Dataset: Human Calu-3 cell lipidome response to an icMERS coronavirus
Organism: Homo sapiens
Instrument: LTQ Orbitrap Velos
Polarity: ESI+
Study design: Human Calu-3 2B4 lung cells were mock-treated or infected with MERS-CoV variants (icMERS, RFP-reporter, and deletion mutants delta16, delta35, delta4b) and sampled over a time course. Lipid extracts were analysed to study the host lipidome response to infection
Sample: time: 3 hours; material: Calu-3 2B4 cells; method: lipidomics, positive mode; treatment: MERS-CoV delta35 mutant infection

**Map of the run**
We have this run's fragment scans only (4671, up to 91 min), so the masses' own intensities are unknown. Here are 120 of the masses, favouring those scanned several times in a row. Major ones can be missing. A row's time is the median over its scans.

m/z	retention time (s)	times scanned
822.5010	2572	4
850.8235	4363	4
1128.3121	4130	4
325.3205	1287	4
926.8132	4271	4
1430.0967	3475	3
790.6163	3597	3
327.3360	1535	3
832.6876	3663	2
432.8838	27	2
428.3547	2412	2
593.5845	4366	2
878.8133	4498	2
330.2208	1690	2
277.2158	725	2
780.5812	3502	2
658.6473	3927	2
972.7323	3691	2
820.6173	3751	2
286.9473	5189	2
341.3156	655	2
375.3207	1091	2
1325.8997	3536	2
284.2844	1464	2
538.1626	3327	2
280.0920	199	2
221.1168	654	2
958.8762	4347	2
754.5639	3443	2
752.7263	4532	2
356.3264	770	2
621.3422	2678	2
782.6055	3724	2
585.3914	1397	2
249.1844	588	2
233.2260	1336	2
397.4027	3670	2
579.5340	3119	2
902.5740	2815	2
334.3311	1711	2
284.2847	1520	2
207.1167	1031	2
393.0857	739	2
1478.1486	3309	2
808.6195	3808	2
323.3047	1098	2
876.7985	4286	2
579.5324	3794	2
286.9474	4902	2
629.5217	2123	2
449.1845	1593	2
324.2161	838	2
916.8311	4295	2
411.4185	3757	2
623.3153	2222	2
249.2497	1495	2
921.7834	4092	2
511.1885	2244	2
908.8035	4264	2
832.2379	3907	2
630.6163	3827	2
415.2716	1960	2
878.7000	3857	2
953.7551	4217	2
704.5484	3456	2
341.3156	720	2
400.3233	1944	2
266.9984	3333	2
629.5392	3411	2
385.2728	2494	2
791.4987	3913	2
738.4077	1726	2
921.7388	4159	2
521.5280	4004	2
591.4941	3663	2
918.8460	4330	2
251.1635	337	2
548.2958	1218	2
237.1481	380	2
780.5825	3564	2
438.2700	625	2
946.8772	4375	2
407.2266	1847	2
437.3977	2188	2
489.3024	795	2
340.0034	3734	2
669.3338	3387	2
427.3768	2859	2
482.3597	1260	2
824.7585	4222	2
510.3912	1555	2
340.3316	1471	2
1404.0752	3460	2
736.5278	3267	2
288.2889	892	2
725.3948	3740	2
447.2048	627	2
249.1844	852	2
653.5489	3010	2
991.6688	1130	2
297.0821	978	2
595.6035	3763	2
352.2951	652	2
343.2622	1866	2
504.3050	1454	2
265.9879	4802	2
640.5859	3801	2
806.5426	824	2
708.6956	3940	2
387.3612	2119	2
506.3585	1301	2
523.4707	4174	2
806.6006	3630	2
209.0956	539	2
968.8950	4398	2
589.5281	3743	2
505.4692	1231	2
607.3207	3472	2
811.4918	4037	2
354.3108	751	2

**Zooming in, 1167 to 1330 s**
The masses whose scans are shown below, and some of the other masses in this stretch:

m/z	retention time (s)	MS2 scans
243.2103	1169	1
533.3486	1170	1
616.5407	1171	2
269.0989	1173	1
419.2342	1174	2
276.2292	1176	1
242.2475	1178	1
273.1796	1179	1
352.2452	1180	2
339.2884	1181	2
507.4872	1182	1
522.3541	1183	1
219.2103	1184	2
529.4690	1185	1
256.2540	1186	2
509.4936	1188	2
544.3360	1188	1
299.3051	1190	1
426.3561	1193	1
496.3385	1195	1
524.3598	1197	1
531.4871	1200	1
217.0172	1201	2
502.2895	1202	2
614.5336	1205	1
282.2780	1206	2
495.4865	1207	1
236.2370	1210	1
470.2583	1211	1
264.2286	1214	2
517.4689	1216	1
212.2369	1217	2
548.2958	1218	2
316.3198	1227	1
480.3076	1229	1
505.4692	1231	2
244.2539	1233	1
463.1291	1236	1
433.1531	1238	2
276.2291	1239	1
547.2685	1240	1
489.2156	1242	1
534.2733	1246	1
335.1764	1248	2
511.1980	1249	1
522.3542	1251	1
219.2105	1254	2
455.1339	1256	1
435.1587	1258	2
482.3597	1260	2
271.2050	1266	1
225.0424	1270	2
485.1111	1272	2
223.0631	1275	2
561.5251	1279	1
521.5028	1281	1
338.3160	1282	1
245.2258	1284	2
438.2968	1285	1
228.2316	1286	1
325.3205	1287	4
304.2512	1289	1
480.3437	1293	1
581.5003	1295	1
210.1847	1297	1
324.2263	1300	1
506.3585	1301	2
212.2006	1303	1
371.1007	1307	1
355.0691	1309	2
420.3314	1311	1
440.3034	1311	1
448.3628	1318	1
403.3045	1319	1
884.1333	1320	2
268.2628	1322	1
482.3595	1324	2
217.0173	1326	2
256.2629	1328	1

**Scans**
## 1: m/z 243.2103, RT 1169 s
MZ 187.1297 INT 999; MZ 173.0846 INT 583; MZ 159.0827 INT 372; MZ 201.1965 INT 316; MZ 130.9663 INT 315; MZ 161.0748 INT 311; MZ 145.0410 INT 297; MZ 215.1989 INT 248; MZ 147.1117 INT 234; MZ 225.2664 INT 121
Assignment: Composition C18H27+; not identified further. This scan alone may not settle the call. Much of the strong signal is not assigned to this ion.

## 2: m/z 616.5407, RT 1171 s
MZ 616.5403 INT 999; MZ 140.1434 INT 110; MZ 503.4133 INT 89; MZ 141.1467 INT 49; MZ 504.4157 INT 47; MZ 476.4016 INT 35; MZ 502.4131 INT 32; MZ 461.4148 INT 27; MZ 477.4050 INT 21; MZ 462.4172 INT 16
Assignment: Best ion formula, uncertain: C36H72NO6+. What was isolated is the M+2 isotope of that ion.

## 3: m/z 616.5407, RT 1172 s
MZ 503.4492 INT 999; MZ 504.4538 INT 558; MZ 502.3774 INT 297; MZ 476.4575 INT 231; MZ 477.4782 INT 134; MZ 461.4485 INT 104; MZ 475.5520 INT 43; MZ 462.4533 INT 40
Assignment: Best ion formula, uncertain: C36H72NO6+. What was isolated is the M+2 isotope of that ion.

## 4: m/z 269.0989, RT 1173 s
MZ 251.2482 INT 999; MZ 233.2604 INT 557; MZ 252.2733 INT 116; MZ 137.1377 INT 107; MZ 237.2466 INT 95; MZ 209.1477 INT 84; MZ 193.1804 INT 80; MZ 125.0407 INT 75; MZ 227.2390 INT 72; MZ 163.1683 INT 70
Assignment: Best ion formula, uncertain: C17H17OS+. This scan alone may not settle the call. Much of the strong signal is not assigned to this ion.

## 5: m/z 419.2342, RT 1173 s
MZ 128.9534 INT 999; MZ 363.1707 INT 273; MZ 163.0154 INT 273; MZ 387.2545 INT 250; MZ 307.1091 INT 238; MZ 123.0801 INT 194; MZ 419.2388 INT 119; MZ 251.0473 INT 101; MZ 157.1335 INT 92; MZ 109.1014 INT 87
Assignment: Ion C24H36O4P+, likely [M+H]+ of C24H35O4P; structure open.

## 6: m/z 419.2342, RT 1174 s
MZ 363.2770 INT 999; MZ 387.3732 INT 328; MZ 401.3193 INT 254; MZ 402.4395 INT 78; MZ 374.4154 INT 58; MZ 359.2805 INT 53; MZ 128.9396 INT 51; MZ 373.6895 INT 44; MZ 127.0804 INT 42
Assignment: Composition C24H36O4P+; not identified further. This scan alone may not settle the call. Much of the strong signal is not assigned to this ion.

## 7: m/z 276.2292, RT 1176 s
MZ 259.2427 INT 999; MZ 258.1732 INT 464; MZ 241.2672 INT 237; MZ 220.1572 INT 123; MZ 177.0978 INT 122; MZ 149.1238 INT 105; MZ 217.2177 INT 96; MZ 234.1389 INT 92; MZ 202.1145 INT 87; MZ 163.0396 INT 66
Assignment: Composition C16H31NNaO+; not identified further. Another ion of the same compound would help confirm this. Much of the strong signal is not assigned to this ion.

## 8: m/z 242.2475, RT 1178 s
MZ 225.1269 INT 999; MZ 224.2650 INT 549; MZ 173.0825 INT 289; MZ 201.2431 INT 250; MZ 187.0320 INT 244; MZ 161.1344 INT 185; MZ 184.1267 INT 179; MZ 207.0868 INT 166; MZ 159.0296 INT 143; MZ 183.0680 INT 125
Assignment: Best ion formula, uncertain: C15H32NO+. This scan alone may not settle the call. Much of the strong signal is not assigned to this ion.

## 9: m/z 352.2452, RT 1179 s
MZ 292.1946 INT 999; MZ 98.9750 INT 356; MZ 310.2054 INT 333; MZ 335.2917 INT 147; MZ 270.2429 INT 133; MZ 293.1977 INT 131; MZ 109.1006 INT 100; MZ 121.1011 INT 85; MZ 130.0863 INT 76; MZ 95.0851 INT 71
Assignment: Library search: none. Formula: undetermined. Fragments with one fitting formula: 130.0863 C6H12NO2+, 121.1011 C9H13+, 109.1006 C8H13+, 95.0851 C7H11+.

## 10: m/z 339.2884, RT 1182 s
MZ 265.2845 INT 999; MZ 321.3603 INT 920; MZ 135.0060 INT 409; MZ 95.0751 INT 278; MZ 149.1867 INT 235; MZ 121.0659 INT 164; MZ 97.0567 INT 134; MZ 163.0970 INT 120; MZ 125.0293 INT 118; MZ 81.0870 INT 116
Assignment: Composition C21H39O3+; not identified further. This scan alone may not settle the call. Much of the strong signal is not assigned to this ion.

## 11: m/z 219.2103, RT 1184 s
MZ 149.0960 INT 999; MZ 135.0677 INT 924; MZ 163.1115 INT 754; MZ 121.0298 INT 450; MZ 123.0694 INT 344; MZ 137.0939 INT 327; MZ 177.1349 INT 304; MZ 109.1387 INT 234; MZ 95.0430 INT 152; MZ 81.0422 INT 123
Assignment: Composition C16H27+; not identified further. This scan alone may not settle the call. Much of the strong signal is not assigned to this ion.

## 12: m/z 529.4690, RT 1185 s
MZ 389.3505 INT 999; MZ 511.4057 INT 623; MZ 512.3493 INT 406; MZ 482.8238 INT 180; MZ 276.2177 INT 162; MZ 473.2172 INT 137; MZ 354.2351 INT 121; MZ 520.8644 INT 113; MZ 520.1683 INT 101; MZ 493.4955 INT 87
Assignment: Best ion formula, uncertain: C32H62N2NaO2+. Another ion of the same compound would help confirm this. Much of the strong signal is not assigned to this ion.

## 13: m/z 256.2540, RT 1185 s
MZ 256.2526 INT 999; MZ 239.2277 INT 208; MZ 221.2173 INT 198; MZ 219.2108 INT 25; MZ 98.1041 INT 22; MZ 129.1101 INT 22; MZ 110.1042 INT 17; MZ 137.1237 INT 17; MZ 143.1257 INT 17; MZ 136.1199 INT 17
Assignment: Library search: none. Formula: undetermined. Mass differences fit NH3 to 239.2277, H2O + NH3 to 221.2173.

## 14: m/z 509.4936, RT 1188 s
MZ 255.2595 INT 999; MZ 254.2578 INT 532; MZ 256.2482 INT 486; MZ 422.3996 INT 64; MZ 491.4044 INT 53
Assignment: Best ion formula, uncertain: C32H63N2O2+. What was isolated is the M+2 isotope of that ion.

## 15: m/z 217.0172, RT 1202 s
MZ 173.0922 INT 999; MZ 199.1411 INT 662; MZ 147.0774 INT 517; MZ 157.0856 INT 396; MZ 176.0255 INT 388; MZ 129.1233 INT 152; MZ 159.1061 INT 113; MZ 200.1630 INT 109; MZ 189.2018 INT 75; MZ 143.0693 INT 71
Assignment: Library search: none. Formula: undetermined.

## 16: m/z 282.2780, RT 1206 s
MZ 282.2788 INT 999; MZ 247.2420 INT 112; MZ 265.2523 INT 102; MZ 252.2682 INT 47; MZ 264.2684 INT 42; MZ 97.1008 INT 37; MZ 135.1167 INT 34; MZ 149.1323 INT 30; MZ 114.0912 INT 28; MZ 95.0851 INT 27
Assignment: A weak lead: FA 18:1 amide, C18H35NO, [M+H]+. Confidence 0.55.
Fragment ions:
  m/z 95.0851 C7H11+
  m/z 97.1008 C7H13+
  m/z 114.0912 C6H12NO+
  m/z 135.1167 C10H15+
  m/z 149.1323 C11H17+
  m/z 247.2420 C18H31+ (H2O + NH3 lost)
  m/z 252.2682 C17H34N+ (CH2O lost)
  m/z 264.2684 C18H34N+ (H2O lost)
  m/z 265.2523 C18H33O+ (NH3 lost)
  m/z 282.2788 precursor

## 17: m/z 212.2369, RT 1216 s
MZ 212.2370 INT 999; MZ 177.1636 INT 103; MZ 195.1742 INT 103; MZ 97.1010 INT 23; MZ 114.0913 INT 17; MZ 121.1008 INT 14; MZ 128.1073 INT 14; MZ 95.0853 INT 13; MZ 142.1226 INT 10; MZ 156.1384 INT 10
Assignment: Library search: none. Formula: undetermined. Fragments with one fitting formula: 97.1010 C7H13+.

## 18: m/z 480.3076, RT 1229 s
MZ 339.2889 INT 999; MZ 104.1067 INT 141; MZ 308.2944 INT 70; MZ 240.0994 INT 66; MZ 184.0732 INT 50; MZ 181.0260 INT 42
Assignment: Lipid: LPE 18:1 (C23H46NO7P, [M+H]+).
Fragment ions:
  m/z 181.0260 C5H10O5P+
  m/z 240.0994 C8H19NO5P+
  m/z 308.2944 C20H38NO+
  m/z 339.2889 C21H39O3+

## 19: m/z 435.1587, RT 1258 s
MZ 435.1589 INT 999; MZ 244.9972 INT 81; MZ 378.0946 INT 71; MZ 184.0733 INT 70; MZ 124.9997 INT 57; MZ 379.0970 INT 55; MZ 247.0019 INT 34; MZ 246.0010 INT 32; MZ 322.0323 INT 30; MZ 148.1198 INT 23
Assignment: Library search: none. Formula: undetermined. Mass differences fit C4H8 to 379.0970.

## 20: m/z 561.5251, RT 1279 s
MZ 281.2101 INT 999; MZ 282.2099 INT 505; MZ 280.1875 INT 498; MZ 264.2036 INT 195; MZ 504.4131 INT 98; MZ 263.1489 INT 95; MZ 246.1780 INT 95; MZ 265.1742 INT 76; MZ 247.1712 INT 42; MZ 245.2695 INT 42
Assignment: Best ion formula, uncertain: C36H67N2O2+. What was isolated is the M+2 isotope of that ion.

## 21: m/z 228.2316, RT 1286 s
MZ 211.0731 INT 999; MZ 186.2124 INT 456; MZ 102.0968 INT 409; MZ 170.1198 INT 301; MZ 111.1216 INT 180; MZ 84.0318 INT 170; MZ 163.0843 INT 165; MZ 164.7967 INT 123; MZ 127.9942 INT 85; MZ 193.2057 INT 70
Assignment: Best ion formula, uncertain: C14H30NO+. This scan alone may not settle the call. Much of the strong signal is not assigned to this ion.

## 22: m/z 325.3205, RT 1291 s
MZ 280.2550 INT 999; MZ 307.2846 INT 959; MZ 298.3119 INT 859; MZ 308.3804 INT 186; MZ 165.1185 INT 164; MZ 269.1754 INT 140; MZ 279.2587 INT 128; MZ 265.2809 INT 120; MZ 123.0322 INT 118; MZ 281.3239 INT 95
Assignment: Composition C20H41N2O+; not identified further. This scan alone may not settle the call. Much of the strong signal is not assigned to this ion.

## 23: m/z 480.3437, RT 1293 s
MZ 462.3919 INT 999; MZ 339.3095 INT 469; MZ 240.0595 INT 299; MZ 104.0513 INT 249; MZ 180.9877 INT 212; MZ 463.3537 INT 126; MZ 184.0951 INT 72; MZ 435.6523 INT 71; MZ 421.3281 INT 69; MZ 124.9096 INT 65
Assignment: Composition C24H51NO6P+; not identified further. This scan alone may not settle the call. Much of the strong signal is not assigned to this ion.

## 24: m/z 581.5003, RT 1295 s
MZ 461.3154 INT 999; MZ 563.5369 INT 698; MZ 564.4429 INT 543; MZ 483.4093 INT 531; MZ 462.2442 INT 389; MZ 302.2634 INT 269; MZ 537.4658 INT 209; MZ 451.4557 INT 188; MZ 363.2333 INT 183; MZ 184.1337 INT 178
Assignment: Best ion formula, uncertain: C36H66N2NaO2+. Another ion of the same compound would help confirm this. Much of the strong signal is not assigned to this ion.

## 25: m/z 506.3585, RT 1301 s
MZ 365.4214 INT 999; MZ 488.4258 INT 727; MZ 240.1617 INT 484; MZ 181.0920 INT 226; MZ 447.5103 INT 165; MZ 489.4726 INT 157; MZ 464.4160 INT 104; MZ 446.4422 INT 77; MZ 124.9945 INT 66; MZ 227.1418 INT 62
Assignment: Composition C26H53NO6P+; not identified further. This scan alone may not settle the call. Much of the strong signal is not assigned to this ion.

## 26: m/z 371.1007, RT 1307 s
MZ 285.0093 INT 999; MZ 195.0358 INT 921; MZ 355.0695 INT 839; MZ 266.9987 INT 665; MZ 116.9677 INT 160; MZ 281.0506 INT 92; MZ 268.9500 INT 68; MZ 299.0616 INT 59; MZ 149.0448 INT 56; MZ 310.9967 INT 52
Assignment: Reads as siloxane background ion. Confidence 0.95.

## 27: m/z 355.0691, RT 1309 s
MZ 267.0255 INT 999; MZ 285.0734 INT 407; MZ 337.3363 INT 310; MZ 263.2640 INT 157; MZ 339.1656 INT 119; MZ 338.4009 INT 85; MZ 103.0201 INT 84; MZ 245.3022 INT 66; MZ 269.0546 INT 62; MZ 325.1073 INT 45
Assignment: Reads as siloxane background ion. This scan alone may not settle the call. Confidence 0.93.

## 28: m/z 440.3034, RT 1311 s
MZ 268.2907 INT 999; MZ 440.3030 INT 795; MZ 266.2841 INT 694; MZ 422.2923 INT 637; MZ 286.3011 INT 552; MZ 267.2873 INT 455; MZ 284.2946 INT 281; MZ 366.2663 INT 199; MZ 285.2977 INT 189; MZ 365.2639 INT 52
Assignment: Best ion formula, uncertain: C21H45NO6P+. What was isolated is the M+2 isotope of that ion.

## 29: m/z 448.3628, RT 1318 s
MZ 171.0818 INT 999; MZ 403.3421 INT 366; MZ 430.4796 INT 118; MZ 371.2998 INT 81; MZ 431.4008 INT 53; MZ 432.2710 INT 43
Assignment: Best ion formula, uncertain: C24H50NO6+. This scan alone may not settle the call.

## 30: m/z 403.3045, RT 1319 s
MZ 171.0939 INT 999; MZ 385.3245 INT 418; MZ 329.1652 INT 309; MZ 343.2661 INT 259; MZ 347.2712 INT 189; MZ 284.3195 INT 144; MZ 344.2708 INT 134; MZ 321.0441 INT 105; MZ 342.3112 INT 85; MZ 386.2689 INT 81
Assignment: Best ion formula, uncertain: C22H43O6+. This scan alone may not settle the call. Much of the strong signal is not assigned to this ion.

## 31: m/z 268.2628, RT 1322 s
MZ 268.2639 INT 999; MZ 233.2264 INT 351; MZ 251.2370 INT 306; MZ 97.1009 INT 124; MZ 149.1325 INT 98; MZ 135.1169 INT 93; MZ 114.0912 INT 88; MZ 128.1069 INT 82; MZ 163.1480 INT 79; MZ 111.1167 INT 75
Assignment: Probably FA 17:1 amide, C17H33NO, as [M+H]+. Confidence 0.81.
Fragment ions:
  m/z 97.1009 C7H13+
  m/z 111.1167 C8H15+
  m/z 114.0912 C6H12NO+
  m/z 128.1069 C7H14NO+
  m/z 135.1169 C10H15+
  m/z 233.2264 C17H29+ (H2O + NH3 lost)
  m/z 251.2370 C17H31O+ (NH3 lost)
  m/z 268.2639 precursor

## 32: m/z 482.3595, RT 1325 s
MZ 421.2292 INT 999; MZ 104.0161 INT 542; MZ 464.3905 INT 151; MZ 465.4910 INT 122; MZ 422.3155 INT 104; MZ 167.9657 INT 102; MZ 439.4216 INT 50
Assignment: Composition C24H53NO6P+; not identified further. This scan alone may not settle the call. Much of the strong signal is not assigned to this ion.

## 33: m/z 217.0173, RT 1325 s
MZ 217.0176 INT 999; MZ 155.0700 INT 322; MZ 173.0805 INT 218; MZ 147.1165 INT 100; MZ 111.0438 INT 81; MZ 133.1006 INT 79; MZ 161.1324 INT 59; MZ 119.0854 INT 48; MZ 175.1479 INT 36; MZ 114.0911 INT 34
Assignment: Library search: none. Formula: undetermined. Fragments with one fitting formula: 111.0438 C6H7O2+.

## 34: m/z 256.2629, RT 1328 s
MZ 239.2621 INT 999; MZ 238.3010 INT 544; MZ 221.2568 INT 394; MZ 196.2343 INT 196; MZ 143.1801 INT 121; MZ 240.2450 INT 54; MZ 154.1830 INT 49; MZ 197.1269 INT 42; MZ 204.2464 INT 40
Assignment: Best ion formula, uncertain: C16H34NO+. Much of the strong signal is not assigned to this ion.

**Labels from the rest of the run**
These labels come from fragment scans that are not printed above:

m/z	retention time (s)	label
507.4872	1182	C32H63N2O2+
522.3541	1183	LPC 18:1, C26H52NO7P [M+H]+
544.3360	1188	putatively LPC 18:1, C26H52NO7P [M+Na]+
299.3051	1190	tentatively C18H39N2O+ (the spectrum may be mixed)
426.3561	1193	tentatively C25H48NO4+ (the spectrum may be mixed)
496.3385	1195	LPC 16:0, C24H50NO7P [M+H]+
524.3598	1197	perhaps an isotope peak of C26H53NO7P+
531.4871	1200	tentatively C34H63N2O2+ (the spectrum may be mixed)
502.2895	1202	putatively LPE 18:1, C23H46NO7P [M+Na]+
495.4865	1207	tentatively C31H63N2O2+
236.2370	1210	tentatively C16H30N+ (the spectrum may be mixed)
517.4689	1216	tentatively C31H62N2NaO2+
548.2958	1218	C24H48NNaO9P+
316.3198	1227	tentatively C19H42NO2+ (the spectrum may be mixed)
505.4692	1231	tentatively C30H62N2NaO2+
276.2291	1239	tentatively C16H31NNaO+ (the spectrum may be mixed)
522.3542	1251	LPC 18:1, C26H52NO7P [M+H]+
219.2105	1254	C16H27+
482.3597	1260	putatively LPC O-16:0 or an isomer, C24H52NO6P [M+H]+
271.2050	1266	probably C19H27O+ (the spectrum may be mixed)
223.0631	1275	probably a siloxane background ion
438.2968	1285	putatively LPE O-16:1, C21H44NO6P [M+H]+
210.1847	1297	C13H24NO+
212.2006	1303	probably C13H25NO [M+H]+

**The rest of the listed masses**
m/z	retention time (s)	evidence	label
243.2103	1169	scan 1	probably C18H27+ (the spectrum may be mixed)
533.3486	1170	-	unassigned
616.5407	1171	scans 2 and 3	perhaps an isotope peak of C36H72NO6+
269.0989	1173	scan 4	tentatively C17H17OS+ (the spectrum may be mixed)
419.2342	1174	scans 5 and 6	probably C24H35O4P [M+H]+
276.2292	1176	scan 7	probably C16H31NNaO+ (the spectrum may be mixed)
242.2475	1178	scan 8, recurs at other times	tentatively C15H32NO+ (the spectrum may be mixed) (perhaps background, or a peak's tail)
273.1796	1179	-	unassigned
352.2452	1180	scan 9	unassigned
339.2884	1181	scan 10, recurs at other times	probably C21H39O3+ (the spectrum may be mixed) (perhaps background, or a peak's tail)
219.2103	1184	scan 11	probably C16H27+ (the spectrum may be mixed)
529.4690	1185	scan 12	tentatively C32H62N2NaO2+ (the spectrum may be mixed)
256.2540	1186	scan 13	unassigned
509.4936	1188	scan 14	perhaps an isotope peak of C32H63N2O2+
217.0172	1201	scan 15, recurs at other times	unassigned (perhaps background, or a peak's tail)
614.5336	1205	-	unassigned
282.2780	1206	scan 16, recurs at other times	tentatively FA 18:1 amide, C18H35NO [M+H]+, usually a lab contaminant (perhaps background, or a peak's tail)
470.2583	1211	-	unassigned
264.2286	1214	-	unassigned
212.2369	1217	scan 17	unassigned
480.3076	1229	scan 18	LPE 18:1, C23H46NO7P [M+H]+
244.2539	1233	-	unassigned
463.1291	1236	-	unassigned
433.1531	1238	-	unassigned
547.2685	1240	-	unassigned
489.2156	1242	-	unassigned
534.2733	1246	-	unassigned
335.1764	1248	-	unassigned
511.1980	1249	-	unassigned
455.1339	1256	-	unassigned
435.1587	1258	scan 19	unassigned
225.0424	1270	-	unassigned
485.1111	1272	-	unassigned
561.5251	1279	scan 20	perhaps an isotope peak of C36H67N2O2+
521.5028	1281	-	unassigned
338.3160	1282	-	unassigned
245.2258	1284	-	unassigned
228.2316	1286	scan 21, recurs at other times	tentatively C14H30NO+ (the spectrum may be mixed) (perhaps background, or a peak's tail)
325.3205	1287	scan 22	probably C20H41N2O+ (the spectrum may be mixed)
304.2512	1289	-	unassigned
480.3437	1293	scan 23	probably C24H51NO6P+ (the spectrum may be mixed)
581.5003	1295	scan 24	tentatively C36H66N2NaO2+ (the spectrum may be mixed)
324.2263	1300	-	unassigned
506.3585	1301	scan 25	probably C26H53NO6P+ (the spectrum may be mixed)
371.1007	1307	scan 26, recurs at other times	probably a siloxane background ion (perhaps background, or a peak's tail)
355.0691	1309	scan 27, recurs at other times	probably a siloxane background ion (perhaps background, or a peak's tail)
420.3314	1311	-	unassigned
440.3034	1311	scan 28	perhaps an isotope peak of C21H45NO6P+
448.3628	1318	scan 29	tentatively C24H50NO6+
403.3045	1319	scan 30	tentatively C22H43O6+ (the spectrum may be mixed)
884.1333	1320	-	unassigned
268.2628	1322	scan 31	likely FA 17:1 amide, C17H33NO [M+H]+, usually a lab contaminant
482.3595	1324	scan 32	probably C24H53NO6P+ (the spectrum may be mixed)
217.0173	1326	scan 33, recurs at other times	unassigned (perhaps background, or a peak's tail)
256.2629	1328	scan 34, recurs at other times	tentatively C16H34NO+ (the spectrum may be mixed) (perhaps background, or a peak's tail)